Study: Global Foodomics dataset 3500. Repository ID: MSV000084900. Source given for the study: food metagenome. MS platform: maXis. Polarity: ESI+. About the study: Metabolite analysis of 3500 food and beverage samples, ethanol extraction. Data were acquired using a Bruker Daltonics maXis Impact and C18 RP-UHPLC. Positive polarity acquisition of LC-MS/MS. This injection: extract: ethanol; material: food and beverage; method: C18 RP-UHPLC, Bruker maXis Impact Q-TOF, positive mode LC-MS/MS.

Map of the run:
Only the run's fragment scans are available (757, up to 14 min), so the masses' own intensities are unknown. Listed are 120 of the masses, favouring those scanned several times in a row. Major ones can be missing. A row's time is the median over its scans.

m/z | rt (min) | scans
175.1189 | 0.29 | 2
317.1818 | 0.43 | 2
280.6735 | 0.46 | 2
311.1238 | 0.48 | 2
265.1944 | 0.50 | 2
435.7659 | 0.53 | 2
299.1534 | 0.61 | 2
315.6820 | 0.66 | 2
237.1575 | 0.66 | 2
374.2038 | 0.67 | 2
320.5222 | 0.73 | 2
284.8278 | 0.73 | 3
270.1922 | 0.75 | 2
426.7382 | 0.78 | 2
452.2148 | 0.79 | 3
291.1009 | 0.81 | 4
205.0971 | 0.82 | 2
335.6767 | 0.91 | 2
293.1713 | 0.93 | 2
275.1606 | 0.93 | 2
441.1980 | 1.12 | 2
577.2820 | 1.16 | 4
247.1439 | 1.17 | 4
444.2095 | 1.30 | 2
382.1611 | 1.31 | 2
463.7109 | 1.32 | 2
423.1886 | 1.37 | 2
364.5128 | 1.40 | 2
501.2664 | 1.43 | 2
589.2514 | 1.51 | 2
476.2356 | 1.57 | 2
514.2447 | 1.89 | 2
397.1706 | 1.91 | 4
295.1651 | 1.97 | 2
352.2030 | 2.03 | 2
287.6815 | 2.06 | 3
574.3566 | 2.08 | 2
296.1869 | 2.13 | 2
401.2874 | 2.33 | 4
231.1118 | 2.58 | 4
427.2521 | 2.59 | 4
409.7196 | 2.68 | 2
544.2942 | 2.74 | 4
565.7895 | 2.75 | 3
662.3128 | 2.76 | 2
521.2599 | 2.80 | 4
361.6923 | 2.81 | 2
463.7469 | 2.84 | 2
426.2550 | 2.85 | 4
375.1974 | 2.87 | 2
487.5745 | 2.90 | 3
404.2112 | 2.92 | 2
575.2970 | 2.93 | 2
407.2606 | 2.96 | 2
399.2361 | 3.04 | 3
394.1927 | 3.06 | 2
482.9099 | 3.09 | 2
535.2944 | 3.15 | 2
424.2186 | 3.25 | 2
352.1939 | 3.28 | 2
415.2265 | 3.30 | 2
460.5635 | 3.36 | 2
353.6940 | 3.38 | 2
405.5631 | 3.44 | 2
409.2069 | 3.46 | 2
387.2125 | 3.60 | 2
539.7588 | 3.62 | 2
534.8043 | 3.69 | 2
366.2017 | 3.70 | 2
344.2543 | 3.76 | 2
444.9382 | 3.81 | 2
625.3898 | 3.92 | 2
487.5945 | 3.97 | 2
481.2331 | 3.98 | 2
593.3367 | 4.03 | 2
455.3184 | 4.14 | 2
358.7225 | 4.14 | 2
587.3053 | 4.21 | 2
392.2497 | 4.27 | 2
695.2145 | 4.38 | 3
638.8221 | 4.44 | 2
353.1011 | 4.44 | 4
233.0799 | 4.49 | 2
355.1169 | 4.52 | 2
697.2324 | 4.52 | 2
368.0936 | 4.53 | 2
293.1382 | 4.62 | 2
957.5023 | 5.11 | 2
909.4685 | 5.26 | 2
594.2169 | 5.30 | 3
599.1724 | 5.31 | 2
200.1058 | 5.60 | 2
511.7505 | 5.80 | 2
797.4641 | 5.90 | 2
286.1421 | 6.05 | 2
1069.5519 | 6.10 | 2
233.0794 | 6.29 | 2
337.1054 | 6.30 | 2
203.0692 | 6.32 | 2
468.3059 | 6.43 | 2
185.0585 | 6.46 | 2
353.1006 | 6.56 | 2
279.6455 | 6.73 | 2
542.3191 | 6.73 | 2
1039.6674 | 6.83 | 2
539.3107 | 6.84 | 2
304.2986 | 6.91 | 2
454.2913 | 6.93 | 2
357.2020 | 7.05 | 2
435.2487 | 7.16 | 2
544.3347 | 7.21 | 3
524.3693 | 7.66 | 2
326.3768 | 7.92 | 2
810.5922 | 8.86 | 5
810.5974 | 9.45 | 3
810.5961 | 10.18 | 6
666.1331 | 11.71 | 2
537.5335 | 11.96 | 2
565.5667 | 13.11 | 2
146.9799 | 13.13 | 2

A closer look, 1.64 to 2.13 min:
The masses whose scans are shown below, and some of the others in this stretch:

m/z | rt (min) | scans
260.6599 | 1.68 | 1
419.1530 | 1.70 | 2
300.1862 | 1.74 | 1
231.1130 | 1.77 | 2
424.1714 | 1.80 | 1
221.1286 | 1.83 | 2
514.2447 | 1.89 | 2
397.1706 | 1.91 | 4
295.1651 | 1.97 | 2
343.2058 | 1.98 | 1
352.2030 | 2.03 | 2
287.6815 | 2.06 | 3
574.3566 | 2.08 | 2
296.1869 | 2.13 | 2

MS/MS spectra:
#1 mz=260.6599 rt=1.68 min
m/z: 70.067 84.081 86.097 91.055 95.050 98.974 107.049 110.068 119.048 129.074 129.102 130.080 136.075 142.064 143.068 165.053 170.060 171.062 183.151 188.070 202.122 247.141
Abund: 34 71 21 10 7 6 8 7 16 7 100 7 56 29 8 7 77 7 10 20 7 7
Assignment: Formula: undetermined. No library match.

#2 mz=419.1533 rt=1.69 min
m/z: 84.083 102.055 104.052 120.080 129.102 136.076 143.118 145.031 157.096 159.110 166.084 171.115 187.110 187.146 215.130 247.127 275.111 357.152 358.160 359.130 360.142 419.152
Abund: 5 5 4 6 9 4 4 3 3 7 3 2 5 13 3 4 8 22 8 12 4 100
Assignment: Precursor loses C2H4O2 to 359.130. By mass alone: 102.055 C4H8NO2+. Formula: undetermined. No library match.

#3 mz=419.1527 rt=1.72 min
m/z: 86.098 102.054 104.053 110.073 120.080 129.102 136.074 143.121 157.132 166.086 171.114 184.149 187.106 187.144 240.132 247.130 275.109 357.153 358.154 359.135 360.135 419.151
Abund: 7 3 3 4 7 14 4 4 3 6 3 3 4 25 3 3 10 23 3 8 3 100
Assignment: Precursor loses C2H4O2 to 359.135. By mass alone: 102.054 C4H8NO2+, 86.098 C5H12N+. Formula candidates: C20H24FN4O3S+, score 0.11. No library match.

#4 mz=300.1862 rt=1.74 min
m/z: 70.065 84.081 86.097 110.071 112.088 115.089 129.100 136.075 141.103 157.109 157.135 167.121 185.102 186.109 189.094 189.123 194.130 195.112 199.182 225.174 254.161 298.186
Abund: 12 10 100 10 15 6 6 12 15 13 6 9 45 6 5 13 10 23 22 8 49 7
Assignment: By mass alone: 86.097 C5H12N+, 84.081 C5H10N+, 70.065 C4H8N+. Formula: undetermined. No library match.

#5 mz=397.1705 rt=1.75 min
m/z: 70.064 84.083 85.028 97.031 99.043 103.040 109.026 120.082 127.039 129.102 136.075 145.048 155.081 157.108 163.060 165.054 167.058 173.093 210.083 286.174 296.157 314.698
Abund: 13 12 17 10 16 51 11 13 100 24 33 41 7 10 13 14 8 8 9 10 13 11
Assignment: By mass alone: 70.064 C4H8N+. Formula: undetermined. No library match.

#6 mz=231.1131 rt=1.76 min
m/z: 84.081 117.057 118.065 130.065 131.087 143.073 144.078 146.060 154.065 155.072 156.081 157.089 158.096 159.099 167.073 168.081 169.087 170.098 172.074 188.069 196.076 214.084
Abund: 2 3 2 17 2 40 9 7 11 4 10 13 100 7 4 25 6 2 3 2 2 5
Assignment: Level 2: Tetrahydroharman-3-carboxylic acid | C13H14N2O2 | [M+H]+ | c12c([nH]c3ccccc13)C(C)NC(C(=O)O)C2. (Alkaloids and derivatives > Harmala alkaloids).
Assigned peaks: 118.065 = C8H8N+ | 130.065 = C9H8N+ indolylmethyl (quinolinium) | 146.060 = C9H8NO+ | 154.065 = C11H8N+ | 156.081 = C11H10N+ | 158.096 = C11H12N+ | 168.081 = C12H10N+ | 170.098 = C12H12N+ | 188.069 = C11H10NO2+ | 196.076 = C13H10NO+ | 214.084 = C13H12NO2+

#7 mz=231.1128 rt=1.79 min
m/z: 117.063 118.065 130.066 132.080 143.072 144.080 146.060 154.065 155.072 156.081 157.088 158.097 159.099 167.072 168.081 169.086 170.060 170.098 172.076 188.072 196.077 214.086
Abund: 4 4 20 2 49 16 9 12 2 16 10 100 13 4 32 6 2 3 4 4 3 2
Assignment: [M+H]+ of Tetrahydroharman-3-carboxylic acid (C13H14N2O2); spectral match. C1(C)NC(C(=O)O)Cc2c1[nH]c1ccccc21. Compound class: Alkaloids and derivatives > Harmala alkaloids.
Assigned peaks: 118.065 = C8H8N+ | 130.066 = C9H8N+ indolylmethyl (quinolinium) | 144.080 = C10H10N+ | 146.060 = C9H8NO+ | 154.065 = C11H8N+ | 156.081 = C11H10N+ | 158.097 = C11H12N+ | 168.081 = C12H10N+ | 188.072 = C11H10NO2+ | 196.077 = C13H10NO+ | 214.086 = C13H12NO2+

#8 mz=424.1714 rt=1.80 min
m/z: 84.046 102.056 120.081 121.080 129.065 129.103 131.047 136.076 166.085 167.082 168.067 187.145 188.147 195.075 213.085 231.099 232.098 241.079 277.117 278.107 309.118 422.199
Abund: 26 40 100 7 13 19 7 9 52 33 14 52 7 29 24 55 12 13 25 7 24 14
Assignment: [M+H]+ of C19H25N3O8; a weak lead is Glu-Glu-Phe, NC(CCC(=O)O)C(=O)NC(CCC(=O)O)C(=O)NC(Cc1ccccc1)C(=O)O or something close to it. Estimated probability 0.64. Likely class: Polypeptides.
Assigned peaks: 102.056 = C4H8NO2+ | 129.065 = C5H9N2O2+ | 136.076 = C8H10NO+ | 166.085 = C9H12NO2+ | 167.082 = C8H11N2O2+ | 168.067 = C8H10NO3+ | 187.145 = C9H19N2O2+ | 195.075 = C9H11N2O3+ | 213.085 = C9H13N2O4+ | 232.098 = C13H14NO3+ | 277.117 = C14H17N2O4+

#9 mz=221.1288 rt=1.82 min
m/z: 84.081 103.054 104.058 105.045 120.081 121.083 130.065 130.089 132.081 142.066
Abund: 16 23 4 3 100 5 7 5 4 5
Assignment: C12H17N2O2+; most likely C12H16N2O2 as [M+H]+. No structure assigned. Estimated probability 0.94. Likely class: Carboxylic acids and derivatives.
Assigned peaks: 84.081 = C5H10N+ | 103.054 = C8H7+ | 130.065 = C9H8N+ | 142.066 = C10H8N+

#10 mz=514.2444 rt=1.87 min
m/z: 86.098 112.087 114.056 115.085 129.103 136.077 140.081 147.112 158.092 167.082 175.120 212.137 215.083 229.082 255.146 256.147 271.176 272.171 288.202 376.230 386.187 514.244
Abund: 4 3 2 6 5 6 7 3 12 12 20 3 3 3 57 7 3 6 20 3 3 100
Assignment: By mass alone: 115.085 C5H11N2O+, 86.098 C5H12N+. Formula: undetermined. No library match.

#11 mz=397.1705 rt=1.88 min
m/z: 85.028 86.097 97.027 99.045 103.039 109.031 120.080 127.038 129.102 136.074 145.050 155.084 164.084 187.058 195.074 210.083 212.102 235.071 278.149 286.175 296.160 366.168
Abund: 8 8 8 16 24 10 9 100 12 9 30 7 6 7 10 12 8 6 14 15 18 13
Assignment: By mass alone: 86.097 C5H12N+. Formula: undetermined. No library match.

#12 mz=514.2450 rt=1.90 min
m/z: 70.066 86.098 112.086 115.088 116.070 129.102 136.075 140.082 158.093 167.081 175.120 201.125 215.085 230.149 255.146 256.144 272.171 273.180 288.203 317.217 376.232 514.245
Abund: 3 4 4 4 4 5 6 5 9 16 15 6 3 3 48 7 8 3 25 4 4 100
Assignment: By mass alone: 116.070 C5H10NO2+, 115.088 C5H11N2O+, 70.066 C4H8N+. Formula: undetermined. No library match.

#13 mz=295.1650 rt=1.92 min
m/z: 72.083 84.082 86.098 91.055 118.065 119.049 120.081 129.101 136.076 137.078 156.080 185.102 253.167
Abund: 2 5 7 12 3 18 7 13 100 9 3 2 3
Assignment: [M+H]+ of C15H22N2O4; probably H-Tyr-Ile-OH, CCC(C)C(NC(=O)C(N)Cc1ccc(O)cc1)C(=O)O or a near isomer. Estimated probability 0.82. Likely class: Carboxylic acids and derivatives.
Assigned peaks: 84.082 = C5H10N+ | 86.098 = C5H12N+ | 91.055 = C7H7+ | 119.049 = C8H7O+ | 136.076 = C8H10NO+
Candidates for C15H22N2O4 [M+H]+, with the chance of each: H-Tyr-Ile-OH, CCC(C)C(NC(=O)C(N)Cc1ccc(O)cc1)C(=O)O: 0.36 | H-Tyr-Leu-OH, CC(C)CC(NC(=O)C(N)Cc1ccc(O)cc1)C(=O)O: 0.19 | H-Leu-Tyr-OH, CC(C)CC(N)C(=O)NC(Cc1ccc(O)cc1)C(=O)O: 0.04 | not listed: 0.41

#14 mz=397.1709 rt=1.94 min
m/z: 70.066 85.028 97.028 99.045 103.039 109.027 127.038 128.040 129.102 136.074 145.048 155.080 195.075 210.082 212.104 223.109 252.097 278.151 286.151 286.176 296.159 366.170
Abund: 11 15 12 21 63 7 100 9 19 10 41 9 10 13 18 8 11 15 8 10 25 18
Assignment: By mass alone: 70.066 C4H8N+. Formula: undetermined. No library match.

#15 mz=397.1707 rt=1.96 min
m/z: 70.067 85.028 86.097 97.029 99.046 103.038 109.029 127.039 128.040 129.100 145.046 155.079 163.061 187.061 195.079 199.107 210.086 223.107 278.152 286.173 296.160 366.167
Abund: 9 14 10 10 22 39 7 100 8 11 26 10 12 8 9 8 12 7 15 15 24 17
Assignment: Ion formula probably C16H29O11+. This ion alone may not settle the call. Estimated probability 0.53.
Assigned peaks: 85.028 = C4H5O2+ | 97.029 = C5H5O2+ | 103.038 = C4H7O3+ | 109.029 = C6H5O2+ | 127.039 = C6H7O3+ | 163.061 = C6H11O5+ | 187.061 = C8H11O5+ | 195.079 = C14H11O+

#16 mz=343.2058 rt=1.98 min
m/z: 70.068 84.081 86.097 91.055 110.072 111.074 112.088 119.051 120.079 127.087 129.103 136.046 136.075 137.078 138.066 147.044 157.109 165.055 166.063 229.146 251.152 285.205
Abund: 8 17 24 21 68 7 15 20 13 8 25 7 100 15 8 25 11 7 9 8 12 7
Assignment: By mass alone: 86.097 C5H12N+, 84.081 C5H10N+. Formula: undetermined. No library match.

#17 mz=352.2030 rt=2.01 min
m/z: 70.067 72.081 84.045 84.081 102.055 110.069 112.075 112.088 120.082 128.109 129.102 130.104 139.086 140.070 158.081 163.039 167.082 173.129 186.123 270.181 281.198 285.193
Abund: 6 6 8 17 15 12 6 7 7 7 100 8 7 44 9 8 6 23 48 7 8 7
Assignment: By mass alone: 102.055 C4H8NO2+, 84.081 C5H10N+, 84.045 C4H6NO+, 72.081 C4H10N+, 70.067 C4H8N+. Formula: undetermined. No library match.

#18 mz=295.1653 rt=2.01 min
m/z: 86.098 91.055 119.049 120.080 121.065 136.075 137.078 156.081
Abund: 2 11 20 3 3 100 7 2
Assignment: Level 2: H-Tyr-Leu-OH | C15H22N2O4 | [M+H]+ | CC(C)CC(NC(=O)C(N)Cc1ccc(O)cc1)C(=O)O The isomer H-Tyr-Ile-OH (CCC(C)C(NC(=O)C(N)Cc1ccc(O)cc1)C(=O)O) fits about as well. (Organic acids and derivatives > Carboxylic acids and derivatives).
Assigned peaks: 86.098 = C5H12N+ | 91.055 = C7H7+ | 119.049 = C8H7O+ | 121.065 = C8H9O+ | 136.075 = C8H10NO+

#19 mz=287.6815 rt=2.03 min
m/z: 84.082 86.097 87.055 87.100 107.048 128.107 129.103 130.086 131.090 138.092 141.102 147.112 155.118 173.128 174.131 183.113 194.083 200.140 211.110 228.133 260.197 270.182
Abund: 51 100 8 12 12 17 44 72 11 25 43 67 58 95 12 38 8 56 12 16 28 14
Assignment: By mass alone: 87.055 C3H7N2O+, 86.097 C5H12N+, 84.082 C5H10N+. Formula: undetermined. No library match.

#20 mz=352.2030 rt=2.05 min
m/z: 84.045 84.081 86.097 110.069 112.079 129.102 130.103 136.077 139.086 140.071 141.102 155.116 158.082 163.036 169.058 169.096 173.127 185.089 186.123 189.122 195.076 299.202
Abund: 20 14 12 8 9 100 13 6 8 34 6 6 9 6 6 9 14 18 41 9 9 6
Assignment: By mass alone: 86.097 C5H12N+, 84.081 C5H10N+, 84.045 C4H6NO+. Formula: undetermined. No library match.

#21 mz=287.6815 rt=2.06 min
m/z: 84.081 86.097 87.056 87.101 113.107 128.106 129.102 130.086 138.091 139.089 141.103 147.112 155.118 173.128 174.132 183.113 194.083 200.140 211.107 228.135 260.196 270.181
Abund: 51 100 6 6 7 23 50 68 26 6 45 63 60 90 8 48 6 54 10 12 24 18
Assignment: By mass alone: 87.056 C3H7N2O+, 86.097 C5H12N+, 84.081 C5H10N+. Formula: undetermined. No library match.

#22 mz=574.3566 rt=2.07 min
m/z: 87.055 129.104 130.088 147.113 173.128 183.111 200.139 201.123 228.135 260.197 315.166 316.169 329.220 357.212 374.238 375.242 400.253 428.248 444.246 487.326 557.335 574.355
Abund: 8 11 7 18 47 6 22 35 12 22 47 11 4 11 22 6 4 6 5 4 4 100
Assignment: By mass alone: 87.055 C3H7N2O+. Formula candidates: C30H48N5O6+, score 0.15. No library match.

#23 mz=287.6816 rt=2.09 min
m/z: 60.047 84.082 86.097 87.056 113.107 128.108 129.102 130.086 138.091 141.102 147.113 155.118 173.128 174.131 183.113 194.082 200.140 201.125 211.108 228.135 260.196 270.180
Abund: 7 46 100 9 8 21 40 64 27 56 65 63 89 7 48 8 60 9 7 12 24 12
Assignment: By mass alone: 87.056 C3H7N2O+, 86.097 C5H12N+, 84.082 C5H10N+. Formula: undetermined. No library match.

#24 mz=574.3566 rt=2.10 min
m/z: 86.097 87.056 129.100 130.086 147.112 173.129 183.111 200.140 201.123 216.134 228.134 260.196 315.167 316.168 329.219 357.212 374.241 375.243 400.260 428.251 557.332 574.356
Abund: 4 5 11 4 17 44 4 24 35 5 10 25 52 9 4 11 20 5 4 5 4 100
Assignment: By mass alone: 87.056 C3H7N2O+, 86.097 C5H12N+. Formula candidates: C30H48N5O6+, score 0.33; C35H48N3O4+, score 0.14. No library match.

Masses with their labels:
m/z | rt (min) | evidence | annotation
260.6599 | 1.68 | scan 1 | not assigned
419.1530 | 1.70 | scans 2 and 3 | not assigned
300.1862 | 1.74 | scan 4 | not assigned
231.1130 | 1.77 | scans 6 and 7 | putatively Tetrahydroharman-3-carboxylic acid, C13H14N2O2 [M+H]+
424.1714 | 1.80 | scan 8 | tentatively Glu-Glu-Phe or an isomer, C19H25N3O8 [M+H]+
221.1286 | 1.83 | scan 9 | probably C12H16N2O2 [M+H]+
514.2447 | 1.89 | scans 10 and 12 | not assigned
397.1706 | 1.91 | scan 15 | tentatively C16H29O11+
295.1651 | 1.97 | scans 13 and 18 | likely H-Tyr-Ile-OH or an isomer, C15H22N2O4 [M+H]+
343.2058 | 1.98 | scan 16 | not assigned
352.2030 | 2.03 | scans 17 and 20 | not assigned
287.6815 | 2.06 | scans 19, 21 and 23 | not assigned
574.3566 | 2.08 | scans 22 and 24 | not assigned
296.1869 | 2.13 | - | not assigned